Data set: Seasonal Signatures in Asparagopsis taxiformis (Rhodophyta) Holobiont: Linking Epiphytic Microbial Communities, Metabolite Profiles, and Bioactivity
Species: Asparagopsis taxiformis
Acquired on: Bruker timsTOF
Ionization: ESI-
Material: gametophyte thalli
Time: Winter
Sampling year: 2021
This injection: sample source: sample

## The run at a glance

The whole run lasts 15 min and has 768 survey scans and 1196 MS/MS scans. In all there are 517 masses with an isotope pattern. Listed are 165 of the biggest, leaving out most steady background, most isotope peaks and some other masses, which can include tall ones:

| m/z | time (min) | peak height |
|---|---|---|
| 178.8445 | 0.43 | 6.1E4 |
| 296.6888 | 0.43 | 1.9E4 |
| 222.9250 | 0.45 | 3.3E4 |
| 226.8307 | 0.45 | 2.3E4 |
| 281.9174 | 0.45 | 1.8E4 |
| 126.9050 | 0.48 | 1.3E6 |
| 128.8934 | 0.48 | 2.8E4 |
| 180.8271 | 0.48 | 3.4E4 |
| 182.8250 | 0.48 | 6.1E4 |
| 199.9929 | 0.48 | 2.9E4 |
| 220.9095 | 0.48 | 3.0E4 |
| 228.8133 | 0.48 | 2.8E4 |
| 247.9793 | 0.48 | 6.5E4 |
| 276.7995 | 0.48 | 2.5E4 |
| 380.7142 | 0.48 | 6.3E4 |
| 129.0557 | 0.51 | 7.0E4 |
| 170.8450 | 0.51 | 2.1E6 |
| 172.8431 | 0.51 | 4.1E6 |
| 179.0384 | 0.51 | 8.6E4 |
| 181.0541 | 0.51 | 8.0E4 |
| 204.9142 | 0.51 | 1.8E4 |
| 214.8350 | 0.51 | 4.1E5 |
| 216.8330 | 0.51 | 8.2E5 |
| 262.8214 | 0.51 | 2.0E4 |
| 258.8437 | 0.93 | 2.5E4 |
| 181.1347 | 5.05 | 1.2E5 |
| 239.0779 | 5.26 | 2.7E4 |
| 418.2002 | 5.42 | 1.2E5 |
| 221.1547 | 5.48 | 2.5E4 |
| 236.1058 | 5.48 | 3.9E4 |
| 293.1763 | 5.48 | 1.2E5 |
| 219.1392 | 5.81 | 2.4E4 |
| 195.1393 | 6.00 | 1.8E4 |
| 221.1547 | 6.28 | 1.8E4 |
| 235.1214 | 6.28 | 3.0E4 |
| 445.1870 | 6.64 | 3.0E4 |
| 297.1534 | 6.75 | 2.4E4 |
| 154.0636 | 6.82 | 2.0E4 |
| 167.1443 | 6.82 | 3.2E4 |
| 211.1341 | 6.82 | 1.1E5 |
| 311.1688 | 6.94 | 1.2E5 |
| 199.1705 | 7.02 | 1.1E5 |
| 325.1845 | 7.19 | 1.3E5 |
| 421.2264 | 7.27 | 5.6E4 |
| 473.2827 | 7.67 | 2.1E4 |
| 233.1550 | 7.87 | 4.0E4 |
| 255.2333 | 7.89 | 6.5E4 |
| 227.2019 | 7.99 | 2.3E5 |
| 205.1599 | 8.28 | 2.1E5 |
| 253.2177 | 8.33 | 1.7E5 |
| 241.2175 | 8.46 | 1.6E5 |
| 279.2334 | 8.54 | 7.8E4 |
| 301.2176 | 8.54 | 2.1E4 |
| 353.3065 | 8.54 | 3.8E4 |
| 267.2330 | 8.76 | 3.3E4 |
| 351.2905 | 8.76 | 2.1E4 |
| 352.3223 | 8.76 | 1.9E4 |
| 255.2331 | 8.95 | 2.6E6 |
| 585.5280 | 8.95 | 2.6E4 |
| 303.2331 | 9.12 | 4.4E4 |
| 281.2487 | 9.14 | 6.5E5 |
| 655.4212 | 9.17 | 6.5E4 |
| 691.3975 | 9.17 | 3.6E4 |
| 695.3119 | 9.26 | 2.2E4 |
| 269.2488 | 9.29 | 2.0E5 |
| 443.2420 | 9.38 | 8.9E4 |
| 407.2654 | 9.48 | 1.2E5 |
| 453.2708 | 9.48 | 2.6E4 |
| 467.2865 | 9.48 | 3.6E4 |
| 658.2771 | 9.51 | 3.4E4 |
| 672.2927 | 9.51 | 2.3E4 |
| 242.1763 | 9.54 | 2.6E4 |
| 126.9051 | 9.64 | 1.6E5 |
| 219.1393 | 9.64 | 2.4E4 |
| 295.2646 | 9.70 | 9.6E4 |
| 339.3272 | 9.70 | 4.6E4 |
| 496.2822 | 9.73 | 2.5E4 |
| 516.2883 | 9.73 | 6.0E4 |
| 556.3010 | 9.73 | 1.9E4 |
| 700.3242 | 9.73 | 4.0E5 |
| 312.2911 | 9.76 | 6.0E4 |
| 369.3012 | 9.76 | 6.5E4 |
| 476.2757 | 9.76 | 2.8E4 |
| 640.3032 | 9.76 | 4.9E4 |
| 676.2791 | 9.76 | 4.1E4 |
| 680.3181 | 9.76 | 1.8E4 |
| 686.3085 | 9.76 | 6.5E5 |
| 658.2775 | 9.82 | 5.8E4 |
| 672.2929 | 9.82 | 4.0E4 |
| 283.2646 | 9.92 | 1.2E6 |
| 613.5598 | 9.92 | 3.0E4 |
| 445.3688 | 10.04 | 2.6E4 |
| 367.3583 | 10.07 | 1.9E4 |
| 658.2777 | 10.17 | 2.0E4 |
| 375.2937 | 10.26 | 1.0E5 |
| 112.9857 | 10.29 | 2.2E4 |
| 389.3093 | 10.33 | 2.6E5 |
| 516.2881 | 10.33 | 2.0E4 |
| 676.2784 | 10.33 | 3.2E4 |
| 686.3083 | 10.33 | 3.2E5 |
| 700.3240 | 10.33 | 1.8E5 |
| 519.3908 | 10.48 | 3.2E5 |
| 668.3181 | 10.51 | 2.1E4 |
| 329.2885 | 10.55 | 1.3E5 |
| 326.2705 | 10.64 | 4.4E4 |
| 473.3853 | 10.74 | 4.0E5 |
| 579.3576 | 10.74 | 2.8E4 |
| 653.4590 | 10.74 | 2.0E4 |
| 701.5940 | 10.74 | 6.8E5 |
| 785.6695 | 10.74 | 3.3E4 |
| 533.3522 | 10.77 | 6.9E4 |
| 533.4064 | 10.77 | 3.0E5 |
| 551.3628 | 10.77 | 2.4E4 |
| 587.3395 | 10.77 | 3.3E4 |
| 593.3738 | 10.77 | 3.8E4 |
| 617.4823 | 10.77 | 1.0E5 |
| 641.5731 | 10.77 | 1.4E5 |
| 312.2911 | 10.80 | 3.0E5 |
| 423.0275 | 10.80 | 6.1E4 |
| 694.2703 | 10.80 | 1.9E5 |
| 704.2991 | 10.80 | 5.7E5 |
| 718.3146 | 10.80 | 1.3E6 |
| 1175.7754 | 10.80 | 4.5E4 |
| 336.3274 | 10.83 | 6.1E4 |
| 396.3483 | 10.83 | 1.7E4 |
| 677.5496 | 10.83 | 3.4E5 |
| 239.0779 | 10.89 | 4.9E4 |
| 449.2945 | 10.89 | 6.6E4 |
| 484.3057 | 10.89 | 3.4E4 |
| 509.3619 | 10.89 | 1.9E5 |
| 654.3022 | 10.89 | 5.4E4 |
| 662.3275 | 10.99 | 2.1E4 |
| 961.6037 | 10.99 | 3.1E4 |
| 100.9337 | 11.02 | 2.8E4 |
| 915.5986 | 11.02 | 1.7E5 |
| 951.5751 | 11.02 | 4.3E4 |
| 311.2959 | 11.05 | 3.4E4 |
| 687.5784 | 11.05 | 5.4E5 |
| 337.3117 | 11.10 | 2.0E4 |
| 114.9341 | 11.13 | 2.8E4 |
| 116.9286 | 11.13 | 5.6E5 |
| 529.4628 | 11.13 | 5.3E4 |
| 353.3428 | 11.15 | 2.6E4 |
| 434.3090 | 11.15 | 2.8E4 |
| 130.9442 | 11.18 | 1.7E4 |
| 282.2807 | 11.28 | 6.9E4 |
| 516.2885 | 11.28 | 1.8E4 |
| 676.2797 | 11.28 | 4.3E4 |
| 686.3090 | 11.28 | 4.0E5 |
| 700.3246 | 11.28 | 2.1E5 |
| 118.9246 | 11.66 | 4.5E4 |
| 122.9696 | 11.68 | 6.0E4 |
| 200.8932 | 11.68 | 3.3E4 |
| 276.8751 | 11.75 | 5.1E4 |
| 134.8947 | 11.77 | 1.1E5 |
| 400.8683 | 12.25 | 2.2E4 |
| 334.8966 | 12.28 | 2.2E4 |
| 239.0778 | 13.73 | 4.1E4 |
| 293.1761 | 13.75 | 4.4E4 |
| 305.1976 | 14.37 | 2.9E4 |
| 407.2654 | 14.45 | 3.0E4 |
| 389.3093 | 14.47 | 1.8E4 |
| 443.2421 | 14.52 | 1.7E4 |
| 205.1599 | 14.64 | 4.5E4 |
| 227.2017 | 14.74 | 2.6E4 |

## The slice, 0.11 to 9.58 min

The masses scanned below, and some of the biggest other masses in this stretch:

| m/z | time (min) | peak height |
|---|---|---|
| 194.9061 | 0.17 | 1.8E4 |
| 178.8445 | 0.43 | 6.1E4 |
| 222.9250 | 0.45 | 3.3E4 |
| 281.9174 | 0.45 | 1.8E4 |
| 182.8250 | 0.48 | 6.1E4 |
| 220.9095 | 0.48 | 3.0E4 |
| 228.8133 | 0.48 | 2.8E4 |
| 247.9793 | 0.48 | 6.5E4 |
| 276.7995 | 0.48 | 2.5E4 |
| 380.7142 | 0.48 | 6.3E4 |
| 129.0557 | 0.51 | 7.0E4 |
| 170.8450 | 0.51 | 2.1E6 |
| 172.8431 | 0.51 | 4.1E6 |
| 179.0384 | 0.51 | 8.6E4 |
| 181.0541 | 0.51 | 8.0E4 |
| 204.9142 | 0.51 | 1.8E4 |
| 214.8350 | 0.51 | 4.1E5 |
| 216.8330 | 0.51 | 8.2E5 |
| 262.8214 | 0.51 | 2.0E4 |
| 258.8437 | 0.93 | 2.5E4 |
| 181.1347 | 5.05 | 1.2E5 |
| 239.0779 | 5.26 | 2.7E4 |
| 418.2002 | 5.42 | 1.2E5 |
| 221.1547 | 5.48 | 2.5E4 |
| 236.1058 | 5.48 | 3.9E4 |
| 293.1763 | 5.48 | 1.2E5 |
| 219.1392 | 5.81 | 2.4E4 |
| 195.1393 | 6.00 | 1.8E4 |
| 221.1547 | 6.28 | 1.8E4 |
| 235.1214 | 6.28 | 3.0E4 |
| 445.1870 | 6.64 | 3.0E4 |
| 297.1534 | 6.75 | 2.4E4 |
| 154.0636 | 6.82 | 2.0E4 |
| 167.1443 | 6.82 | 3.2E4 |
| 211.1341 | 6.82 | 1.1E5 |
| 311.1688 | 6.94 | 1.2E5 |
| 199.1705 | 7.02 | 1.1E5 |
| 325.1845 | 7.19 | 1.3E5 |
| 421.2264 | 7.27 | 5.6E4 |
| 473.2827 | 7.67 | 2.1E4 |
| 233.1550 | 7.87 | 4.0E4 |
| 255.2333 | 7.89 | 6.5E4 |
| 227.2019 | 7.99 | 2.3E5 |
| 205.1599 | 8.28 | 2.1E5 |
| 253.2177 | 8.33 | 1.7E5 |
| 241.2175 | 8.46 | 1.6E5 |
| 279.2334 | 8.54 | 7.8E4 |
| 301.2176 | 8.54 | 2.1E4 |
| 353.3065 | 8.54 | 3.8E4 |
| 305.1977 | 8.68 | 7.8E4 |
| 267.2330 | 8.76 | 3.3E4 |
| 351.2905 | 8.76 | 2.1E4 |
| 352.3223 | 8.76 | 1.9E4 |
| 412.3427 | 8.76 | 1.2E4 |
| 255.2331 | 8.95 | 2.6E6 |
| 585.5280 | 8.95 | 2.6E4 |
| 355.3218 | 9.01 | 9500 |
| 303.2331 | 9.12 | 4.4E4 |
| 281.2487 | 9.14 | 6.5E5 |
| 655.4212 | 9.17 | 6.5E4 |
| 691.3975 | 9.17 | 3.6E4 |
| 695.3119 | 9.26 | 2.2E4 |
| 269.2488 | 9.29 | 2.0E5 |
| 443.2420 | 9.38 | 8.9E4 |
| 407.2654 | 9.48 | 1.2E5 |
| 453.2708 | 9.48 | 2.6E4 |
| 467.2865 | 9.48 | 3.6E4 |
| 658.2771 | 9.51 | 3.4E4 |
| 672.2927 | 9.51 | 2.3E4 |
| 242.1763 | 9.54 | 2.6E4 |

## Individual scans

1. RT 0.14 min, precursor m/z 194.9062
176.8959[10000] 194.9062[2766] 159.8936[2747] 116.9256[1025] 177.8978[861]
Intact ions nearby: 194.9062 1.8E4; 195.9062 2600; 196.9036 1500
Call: Reads as inorganic or metal-containing ion.

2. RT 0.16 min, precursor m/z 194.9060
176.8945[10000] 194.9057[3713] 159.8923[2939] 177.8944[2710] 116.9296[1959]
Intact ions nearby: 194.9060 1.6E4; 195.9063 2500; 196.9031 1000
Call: Reads as inorganic or metal-containing ion.

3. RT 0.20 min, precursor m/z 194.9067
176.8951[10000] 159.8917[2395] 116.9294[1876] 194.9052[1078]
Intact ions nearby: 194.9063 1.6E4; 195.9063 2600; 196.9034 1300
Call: Reads as inorganic or metal-containing ion.

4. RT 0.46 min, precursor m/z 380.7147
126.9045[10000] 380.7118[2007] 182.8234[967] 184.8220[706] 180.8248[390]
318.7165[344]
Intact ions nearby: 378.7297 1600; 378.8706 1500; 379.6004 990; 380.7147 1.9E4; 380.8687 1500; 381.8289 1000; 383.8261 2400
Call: Reads as inorganic or metal-containing ion. A better scan would help confirm this.

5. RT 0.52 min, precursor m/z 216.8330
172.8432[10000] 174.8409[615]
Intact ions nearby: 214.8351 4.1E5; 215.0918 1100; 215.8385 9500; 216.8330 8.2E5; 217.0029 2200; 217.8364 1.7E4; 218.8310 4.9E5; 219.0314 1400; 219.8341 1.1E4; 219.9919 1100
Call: Ion formula probably C2HBr2O2-. What was isolated is the M+2 isotope of that ion.

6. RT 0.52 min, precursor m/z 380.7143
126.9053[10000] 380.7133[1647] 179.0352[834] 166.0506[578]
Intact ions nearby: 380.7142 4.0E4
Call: Reads as inorganic or metal-containing ion. A better scan would help confirm this.

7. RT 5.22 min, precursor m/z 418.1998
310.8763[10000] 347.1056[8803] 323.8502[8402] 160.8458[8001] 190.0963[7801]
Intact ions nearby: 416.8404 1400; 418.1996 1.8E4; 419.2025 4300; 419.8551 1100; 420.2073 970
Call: Ion formula probably C22H24N7O2-. Some main peaks are unassigned, so the spectrum may be mixed.

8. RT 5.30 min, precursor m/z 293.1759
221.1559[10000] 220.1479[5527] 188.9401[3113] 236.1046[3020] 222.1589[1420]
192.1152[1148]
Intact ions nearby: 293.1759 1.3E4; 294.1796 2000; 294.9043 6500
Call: The ion is C17H25O4-. A better scan would help confirm this.

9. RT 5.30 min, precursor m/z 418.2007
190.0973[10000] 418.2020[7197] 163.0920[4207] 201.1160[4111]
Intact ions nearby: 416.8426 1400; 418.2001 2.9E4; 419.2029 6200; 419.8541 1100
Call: C22H24N7O2-; most likely C22H25N7O2 as [M-H]-. No structure assigned.
Annotated peaks: 190.0973 C8H10N6-• | 201.1160 C13H15NO-• | 418.2020 C22H24N7O2- (precursor)

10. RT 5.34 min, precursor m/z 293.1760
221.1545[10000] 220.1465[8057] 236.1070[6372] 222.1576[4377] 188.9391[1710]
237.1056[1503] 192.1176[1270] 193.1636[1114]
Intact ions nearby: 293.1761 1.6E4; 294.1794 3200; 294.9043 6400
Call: C17H25O4-; most likely C17H26O4 as [M-H]-. No structure assigned. Class: Prenol lipids. A better scan would help confirm this.
Annotated peaks: 220.1465 C14H20O2-• | 221.1545 C14H21O2- (loss of C3H4O2)
Possible structures for C17H26O4 [M-H]- (probability): 6-Gingerol, CCCCCC(O)CC(=O)CCc1ccc(O)c(OC)c1 (0.27) | Embelin, CCCCCCCC=CCCc1c(O)c(O)cc(O)c1O (0.05) | other (0.68)

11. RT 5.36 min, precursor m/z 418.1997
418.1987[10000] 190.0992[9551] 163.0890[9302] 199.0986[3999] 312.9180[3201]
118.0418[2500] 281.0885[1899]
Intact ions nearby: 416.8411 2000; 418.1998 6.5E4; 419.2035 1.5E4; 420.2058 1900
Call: C22H24N7O2-; most likely C22H25N7O2 as [M-H]-. No structure assigned. A better scan would help confirm this.
Annotated peaks: 118.0418 C6H4N3- | 190.0992 C10H12N3O- | 199.0986 C11H11N4- | 418.1987 C22H24N7O2- (precursor)
Possible structures for C22H25N7O2 [M-H]- (probability): Cc1n[nH]c(C)c1Cc1c(C(=O)N2CCC(c3ccnc4ccnn34)CC2)noc1C (0.13) | Cn1cc(-c2[nH]c3cc(NC(=O)C(N)C4CCCCC4)cc4c3c2C=NNC4=O)cn1 (0.06) | other (0.81)

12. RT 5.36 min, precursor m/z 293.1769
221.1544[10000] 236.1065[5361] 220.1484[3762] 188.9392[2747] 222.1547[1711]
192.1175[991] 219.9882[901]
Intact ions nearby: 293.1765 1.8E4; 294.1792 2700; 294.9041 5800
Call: The ion is C17H25O4-. A better scan would help confirm this.

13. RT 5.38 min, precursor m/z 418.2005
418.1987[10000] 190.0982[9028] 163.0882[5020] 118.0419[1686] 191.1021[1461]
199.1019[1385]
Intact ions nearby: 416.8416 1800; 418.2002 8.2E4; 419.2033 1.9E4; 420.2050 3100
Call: Ion formula probably C22H24N7O2-. A better scan would help confirm this.
Annotated peaks: 118.0419 C6H4N3- | 163.0882 C9H11N2O- | 190.0982 C10H12N3O- | 418.1987 C22H24N7O2- (precursor)
Possible structures for C22H25N7O2 [M-H]- (probability): Cn1cc(-c2[nH]c3cc(NC(=O)C(N)C4CCCCC4)cc4c3c2C=NNC4=O)cn1 (0.24) | Cc1n[nH]c(C)c1Cc1c(C(=O)N2CCC(c3ccnc4ccnn34)CC2)noc1C (0.03) | other (0.73)

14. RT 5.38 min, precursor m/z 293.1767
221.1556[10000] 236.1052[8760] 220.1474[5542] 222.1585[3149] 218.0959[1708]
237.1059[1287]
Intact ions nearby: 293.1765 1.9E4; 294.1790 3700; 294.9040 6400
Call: [M-H]- of C17H26O4; a weak lead is CC(C)(C)C1=CC(O)(CCC(=O)O)C=C(C(C)(C)C)C1=O or something close to it.
Annotated peaks: 218.0959 C13H14O3-• | 220.1474 C14H20O2-• | 221.1556 C14H21O2- (loss of C3H4O2) | 236.1052 C13H16O4-•
Possible structures for C17H26O4 [M-H]- (probability): CC(C)(C)C1=CC(O)(CCC(=O)O)C=C(C(C)(C)C)C1=O (0.43) | 2-(3,5-ditert-butyl-4-hydroxyphenoxy)propanoic acid, CC(Oc1cc(C(C)(C)C)c(O)c(C(C)(C)C)c1)C(=O)O (0.10) | other (0.47)

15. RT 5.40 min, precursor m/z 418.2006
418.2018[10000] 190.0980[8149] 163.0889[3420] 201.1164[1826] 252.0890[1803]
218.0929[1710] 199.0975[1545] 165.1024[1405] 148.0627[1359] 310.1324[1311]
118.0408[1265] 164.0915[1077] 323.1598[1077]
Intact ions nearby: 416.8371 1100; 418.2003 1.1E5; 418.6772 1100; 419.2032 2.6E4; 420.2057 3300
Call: C22H24N7O2-; most likely C22H25N7O2 as [M-H]-. No structure assigned.
Annotated peaks: 118.0408 C6H4N3- | 148.0627 C6H6N5- | 190.0980 C10H12N3O- | 201.1164 C13H15NO-• | 218.0929 C11H12N3O2- | 252.0890 C13H10N5O- (loss of C9H14N2O) | 310.1324 C16H16N5O2- (loss of C6H8N2) | 418.2018 C22H24N7O2- (precursor)

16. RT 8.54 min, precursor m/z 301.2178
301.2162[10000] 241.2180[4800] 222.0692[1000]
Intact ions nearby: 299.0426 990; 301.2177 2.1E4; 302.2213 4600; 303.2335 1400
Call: The ion is C20H29O2-. A better scan would help confirm this.

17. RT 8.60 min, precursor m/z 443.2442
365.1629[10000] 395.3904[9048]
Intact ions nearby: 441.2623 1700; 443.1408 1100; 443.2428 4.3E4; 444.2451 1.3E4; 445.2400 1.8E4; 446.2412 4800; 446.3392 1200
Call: The ion is C26H35O6-. A better scan would help confirm this. Some main peaks are unassigned, so the spectrum may be mixed.

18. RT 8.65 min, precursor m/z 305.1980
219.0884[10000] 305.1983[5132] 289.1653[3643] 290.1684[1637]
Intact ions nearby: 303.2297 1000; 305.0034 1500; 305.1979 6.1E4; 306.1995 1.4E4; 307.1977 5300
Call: Ion formula probably C15H29O6-. A better scan would help confirm this.
Annotated peaks: 219.0884 C9H15O6- (loss of C6H14) | 289.1653 C14H25O6- (loss of CH4) | 305.1983 C15H29O6- (precursor)

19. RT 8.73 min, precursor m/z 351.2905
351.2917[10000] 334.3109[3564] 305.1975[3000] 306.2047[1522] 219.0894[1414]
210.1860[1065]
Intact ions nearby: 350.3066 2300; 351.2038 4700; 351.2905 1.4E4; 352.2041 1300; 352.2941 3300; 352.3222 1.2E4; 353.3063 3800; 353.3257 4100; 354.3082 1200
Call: Ion formula probably C22H39O3-. A better scan would help confirm this. Some main peaks are unassigned, so the spectrum may be mixed.

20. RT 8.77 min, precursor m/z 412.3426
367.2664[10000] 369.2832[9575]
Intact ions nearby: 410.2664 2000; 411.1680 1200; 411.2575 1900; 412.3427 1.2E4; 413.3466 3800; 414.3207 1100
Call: Ion formula probably C24H46NO4-. This ion alone may not settle the call. Some main peaks are unassigned, so the spectrum may be mixed.

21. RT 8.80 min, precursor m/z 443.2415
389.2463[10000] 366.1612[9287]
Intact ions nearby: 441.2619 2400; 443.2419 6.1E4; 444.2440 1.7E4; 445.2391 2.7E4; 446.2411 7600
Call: Ion formula probably C20H40ClO8-. This ion alone may not settle the call. Some main peaks are unassigned, so the spectrum may be mixed.

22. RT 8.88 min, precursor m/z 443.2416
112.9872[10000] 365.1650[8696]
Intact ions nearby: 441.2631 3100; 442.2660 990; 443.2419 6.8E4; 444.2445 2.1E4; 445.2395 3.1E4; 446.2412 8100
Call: Ion formula probably C24H40ClO3S-. This ion alone may not settle the call. Some main peaks are unassigned, so the spectrum may be mixed.

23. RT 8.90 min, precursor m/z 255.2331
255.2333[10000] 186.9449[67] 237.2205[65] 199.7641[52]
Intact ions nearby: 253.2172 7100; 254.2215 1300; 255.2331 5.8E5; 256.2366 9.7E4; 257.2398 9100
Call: The ion is C16H31O2-. A better scan would help confirm this.

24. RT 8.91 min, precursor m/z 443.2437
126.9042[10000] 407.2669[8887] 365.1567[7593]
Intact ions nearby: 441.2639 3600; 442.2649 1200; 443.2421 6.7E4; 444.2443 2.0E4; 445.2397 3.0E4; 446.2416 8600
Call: The ion is C26H35O6-. A better scan would help confirm this. Some main peaks are unassigned, so the spectrum may be mixed.

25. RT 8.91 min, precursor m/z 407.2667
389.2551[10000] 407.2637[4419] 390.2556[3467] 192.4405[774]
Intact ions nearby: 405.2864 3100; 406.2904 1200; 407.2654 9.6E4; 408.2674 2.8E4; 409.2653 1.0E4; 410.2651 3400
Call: Comes out with scan 21, and the two masses fit one molecule, C20H40O8, as [M+Cl]- there and [M-H]- here. That would make the ion C20H39O8-.
Annotated peaks: 389.2551 C20H37O7- (loss of H2O) | 407.2637 C20H39O8- (precursor)

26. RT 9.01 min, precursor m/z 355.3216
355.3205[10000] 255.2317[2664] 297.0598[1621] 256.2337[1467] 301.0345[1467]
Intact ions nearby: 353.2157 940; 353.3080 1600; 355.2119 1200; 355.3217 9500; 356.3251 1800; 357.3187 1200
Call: The ion is C22H43O3-. A better scan would help confirm this.

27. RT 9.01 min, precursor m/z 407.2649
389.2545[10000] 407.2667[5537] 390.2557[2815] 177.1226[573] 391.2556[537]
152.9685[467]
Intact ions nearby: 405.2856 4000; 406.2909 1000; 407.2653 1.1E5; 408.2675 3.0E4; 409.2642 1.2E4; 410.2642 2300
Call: This mass peaks at the same time as that of scan 21, and the two masses fit one molecule, C20H40O8, as [M+Cl]- there and [M-H]- here. So this ion is probably C20H39O8-.
Annotated peaks: 389.2545 C20H37O7- (loss of H2O) | 407.2667 C20H39O8- (precursor)

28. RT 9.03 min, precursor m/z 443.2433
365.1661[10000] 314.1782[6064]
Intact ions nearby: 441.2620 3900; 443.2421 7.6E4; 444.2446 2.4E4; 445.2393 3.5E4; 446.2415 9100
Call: The ion is C26H35O6-. A better scan would help confirm this. Some main peaks are unassigned, so the spectrum may be mixed.

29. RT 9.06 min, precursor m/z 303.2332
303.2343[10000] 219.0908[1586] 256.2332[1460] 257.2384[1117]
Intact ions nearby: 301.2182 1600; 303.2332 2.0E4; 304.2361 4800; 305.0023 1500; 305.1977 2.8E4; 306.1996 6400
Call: Ion formula probably C20H31O2-. A better scan would help confirm this.

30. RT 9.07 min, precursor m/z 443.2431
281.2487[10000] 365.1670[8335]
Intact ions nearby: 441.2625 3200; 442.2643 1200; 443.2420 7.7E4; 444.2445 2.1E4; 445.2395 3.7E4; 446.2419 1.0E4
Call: The ion is C26H35O6-. A better scan would help confirm this.

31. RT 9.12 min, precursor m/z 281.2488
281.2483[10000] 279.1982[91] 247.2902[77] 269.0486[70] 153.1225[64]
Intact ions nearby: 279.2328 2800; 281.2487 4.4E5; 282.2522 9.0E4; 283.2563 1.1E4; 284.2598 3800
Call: The ion is C18H33O2-.

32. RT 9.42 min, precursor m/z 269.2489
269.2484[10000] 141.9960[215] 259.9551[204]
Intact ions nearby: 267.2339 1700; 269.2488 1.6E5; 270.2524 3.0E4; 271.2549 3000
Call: The ion is C17H33O2-. A better scan would help confirm this.

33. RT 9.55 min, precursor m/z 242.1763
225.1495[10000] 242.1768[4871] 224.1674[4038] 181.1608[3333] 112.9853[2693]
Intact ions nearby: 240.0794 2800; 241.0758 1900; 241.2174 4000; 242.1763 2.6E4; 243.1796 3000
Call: The ion is C13H24NO3-. A better scan would help confirm this.
Annotated peaks: 181.1608 C12H21O- (loss of CH3NO2) | 225.1495 C13H21O3- (loss of NH3) | 242.1768 C13H24NO3- (precursor)
Possible structures for C13H25NO3 [M-H]- (probability): Val-C8:0, CCCCCCCC(=O)NC(C(=O)O)C(C)C (0.10) | 2-amino-8-oxotridecanoic acid, CCCCCC(=O)CCCCCC(N)C(=O)O (0.04) | 2-amino-4-oxotridecanoic acid, CCCCCCCCCC(=O)CC(N)C(=O)O (0.03) | other (0.83)

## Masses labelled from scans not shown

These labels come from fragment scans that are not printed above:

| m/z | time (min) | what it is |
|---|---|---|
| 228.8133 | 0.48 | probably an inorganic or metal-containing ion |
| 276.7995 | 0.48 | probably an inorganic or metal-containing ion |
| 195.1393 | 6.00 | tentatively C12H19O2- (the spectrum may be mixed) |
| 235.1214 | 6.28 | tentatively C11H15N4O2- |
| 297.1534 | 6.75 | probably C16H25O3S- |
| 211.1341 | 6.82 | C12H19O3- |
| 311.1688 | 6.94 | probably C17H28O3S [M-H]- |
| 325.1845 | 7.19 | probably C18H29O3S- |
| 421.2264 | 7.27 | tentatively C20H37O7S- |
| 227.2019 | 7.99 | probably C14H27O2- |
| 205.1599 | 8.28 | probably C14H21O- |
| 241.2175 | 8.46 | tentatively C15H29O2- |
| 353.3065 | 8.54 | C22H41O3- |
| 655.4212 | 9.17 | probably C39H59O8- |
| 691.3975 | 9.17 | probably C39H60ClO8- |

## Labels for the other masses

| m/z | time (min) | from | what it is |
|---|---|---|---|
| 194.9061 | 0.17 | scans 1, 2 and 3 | probably an inorganic or metal-containing ion |
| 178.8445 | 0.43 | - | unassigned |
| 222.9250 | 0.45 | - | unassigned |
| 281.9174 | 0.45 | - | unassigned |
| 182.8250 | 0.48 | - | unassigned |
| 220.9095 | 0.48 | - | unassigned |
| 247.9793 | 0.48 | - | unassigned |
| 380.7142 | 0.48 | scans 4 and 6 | probably an inorganic or metal-containing ion |
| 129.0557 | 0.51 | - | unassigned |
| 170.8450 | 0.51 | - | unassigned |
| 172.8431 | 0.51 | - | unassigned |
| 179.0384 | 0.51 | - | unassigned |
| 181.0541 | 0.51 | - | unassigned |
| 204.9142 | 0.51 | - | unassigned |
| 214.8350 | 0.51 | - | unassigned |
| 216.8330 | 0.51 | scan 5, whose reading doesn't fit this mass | unassigned |
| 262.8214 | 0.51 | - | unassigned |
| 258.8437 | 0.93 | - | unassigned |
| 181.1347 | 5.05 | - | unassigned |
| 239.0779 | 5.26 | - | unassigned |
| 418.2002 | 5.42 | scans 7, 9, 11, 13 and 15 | probably C22H25N7O2 [M-H]- |
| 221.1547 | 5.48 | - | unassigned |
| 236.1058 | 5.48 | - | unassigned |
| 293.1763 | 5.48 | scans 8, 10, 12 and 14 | tentatively CC(C)(C)C1=CC(O)(CCC(=O)O)C=C(C(C)(C)C)C1=O or an isomer, C17H26O4 [M-H]-, usually a lab contaminant |
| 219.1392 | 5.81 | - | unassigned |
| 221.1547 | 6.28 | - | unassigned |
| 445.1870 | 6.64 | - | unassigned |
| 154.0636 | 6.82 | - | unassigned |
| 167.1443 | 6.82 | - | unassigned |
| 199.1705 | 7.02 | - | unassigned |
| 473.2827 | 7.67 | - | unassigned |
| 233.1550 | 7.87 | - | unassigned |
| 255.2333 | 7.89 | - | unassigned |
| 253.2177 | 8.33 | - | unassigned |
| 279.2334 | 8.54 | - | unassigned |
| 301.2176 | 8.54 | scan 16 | probably C20H29O2- |
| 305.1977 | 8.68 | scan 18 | tentatively C15H29O6- |
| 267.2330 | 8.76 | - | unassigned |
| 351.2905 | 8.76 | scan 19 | tentatively C22H39O3- (the spectrum may be mixed) |
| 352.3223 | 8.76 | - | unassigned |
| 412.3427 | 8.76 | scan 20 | tentatively C24H46NO4- (the spectrum may be mixed) |
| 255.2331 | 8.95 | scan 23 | probably C16H31O2- |
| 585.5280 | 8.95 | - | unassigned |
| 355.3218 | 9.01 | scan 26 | probably C22H43O3- |
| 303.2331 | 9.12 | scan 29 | tentatively C20H31O2- |
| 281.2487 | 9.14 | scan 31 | probably C18H33O2- |
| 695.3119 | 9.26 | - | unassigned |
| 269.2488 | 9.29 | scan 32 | probably C17H33O2- |
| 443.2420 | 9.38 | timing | probably [M+Cl]- of the molecule that gives 407.2654 (tentatively C20H40O8) |
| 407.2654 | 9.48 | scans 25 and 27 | tentatively C20H39O8-, which with 453.2708 and 443.2420 fits [M-H]- of C20H40O8 |
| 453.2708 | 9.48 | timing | probably [M+HCOO]- of the molecule that gives 407.2654 (tentatively C20H40O8) |
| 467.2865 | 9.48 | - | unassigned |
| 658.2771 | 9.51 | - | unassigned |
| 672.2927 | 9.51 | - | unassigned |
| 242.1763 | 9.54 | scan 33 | probably C13H24NO3- |

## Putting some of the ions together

- At 9.48 min, 3 masses probably come from one molecule, C20H40O8: 407.2654 [M-H]-, 453.2708 [M+HCOO]- and 443.2420 [M+Cl]-.